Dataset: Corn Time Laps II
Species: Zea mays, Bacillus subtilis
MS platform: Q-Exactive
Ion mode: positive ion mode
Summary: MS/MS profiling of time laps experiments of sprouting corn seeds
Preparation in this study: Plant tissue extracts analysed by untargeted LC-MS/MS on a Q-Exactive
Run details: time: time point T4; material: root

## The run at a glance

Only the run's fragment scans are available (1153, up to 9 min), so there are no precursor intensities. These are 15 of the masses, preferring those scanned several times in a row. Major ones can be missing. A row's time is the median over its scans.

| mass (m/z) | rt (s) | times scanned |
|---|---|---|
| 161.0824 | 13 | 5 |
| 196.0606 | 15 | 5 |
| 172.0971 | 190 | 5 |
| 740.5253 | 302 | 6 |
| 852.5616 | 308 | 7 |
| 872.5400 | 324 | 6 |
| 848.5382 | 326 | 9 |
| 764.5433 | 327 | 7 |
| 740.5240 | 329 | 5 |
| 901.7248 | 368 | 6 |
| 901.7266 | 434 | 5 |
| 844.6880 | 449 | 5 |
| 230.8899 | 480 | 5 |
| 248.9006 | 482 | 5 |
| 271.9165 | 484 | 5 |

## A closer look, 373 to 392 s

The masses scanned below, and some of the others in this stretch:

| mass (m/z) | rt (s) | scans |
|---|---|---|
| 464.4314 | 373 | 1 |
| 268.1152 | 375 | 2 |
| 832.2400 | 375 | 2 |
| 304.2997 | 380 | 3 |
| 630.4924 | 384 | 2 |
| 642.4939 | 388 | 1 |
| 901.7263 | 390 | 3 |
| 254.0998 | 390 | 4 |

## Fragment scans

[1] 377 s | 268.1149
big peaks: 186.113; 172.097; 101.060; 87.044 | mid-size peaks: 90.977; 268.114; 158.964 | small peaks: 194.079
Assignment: Tentative composition C11H19NNaO5+. This ion alone may not settle the call. Confidence 0.51.
Fragment ions: m/z 87.044 C4H7O2+; m/z 101.060 C5H9O2+; m/z 172.097 C8H14NO3+ (C3H5NaO2 lost); m/z 186.113 C9H16NO3+ (C2H3NaO2 lost); m/z 194.079 C8H13NNaO3+ (C3H6O2 lost); m/z 268.114 precursor

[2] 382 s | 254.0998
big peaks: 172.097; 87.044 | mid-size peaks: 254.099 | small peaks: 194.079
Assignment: Tentatively 2-[acetyl(2-acetyloxyethyl)amino]ethyl acetate, CC(=O)OCCN(CCOC(C)=O)C(C)=O (C10H17NO5, [M+Na]+). Confidence 0.65. Likely class: Carboxylic acids and derivatives.
Fragment ions: m/z 87.044 C4H7O2+; m/z 172.097 C8H14NO3+ (C2H3NaO2 lost); m/z 194.079 C8H13NNaO3+ (C2H4O2 lost); m/z 254.099 precursor
Possible structures for C10H17NO5 [M+Na]+ (probability): 2-[acetyl(2-acetyloxyethyl)amino]ethyl acetate, CC(=O)OCCN(CCOC(C)=O)C(C)=O 65%; not listed 35%

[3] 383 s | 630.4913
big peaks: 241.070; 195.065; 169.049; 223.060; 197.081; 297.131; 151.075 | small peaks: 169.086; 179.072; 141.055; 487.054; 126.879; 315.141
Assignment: C35H68NO8+; most likely C35H64O8 as [M+NH4]+. No structure assigned. This scan alone may not settle the call. Confidence 0.74.
Fragment ions: m/z 141.055 C7H9O3+; m/z 151.075 C9H11O2+; m/z 169.049 C8H9O4+; m/z 169.086 C9H13O3+; m/z 195.065 C10H11O4+; m/z 197.081 C10H13O4+; m/z 223.060 C11H11O5+; m/z 241.070 C11H13O6+

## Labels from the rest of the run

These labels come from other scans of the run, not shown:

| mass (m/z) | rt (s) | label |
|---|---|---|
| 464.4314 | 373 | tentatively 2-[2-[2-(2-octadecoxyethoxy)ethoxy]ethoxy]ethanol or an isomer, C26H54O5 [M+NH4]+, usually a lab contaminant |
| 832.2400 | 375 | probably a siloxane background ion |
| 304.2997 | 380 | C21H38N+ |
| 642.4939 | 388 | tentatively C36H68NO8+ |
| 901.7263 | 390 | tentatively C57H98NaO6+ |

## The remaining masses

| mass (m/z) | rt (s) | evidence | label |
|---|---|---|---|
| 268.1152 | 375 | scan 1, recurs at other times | tentatively C11H19NNaO5+ (perhaps background, or a peak's tail) |
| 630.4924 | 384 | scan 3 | probably C35H64O8 [M+NH4]+ |
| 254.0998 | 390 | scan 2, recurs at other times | tentatively 2-[acetyl(2-acetyloxyethyl)amino]ethyl acetate, C10H17NO5 [M+Na]+, usually a lab contaminant (perhaps background, or a peak's tail) |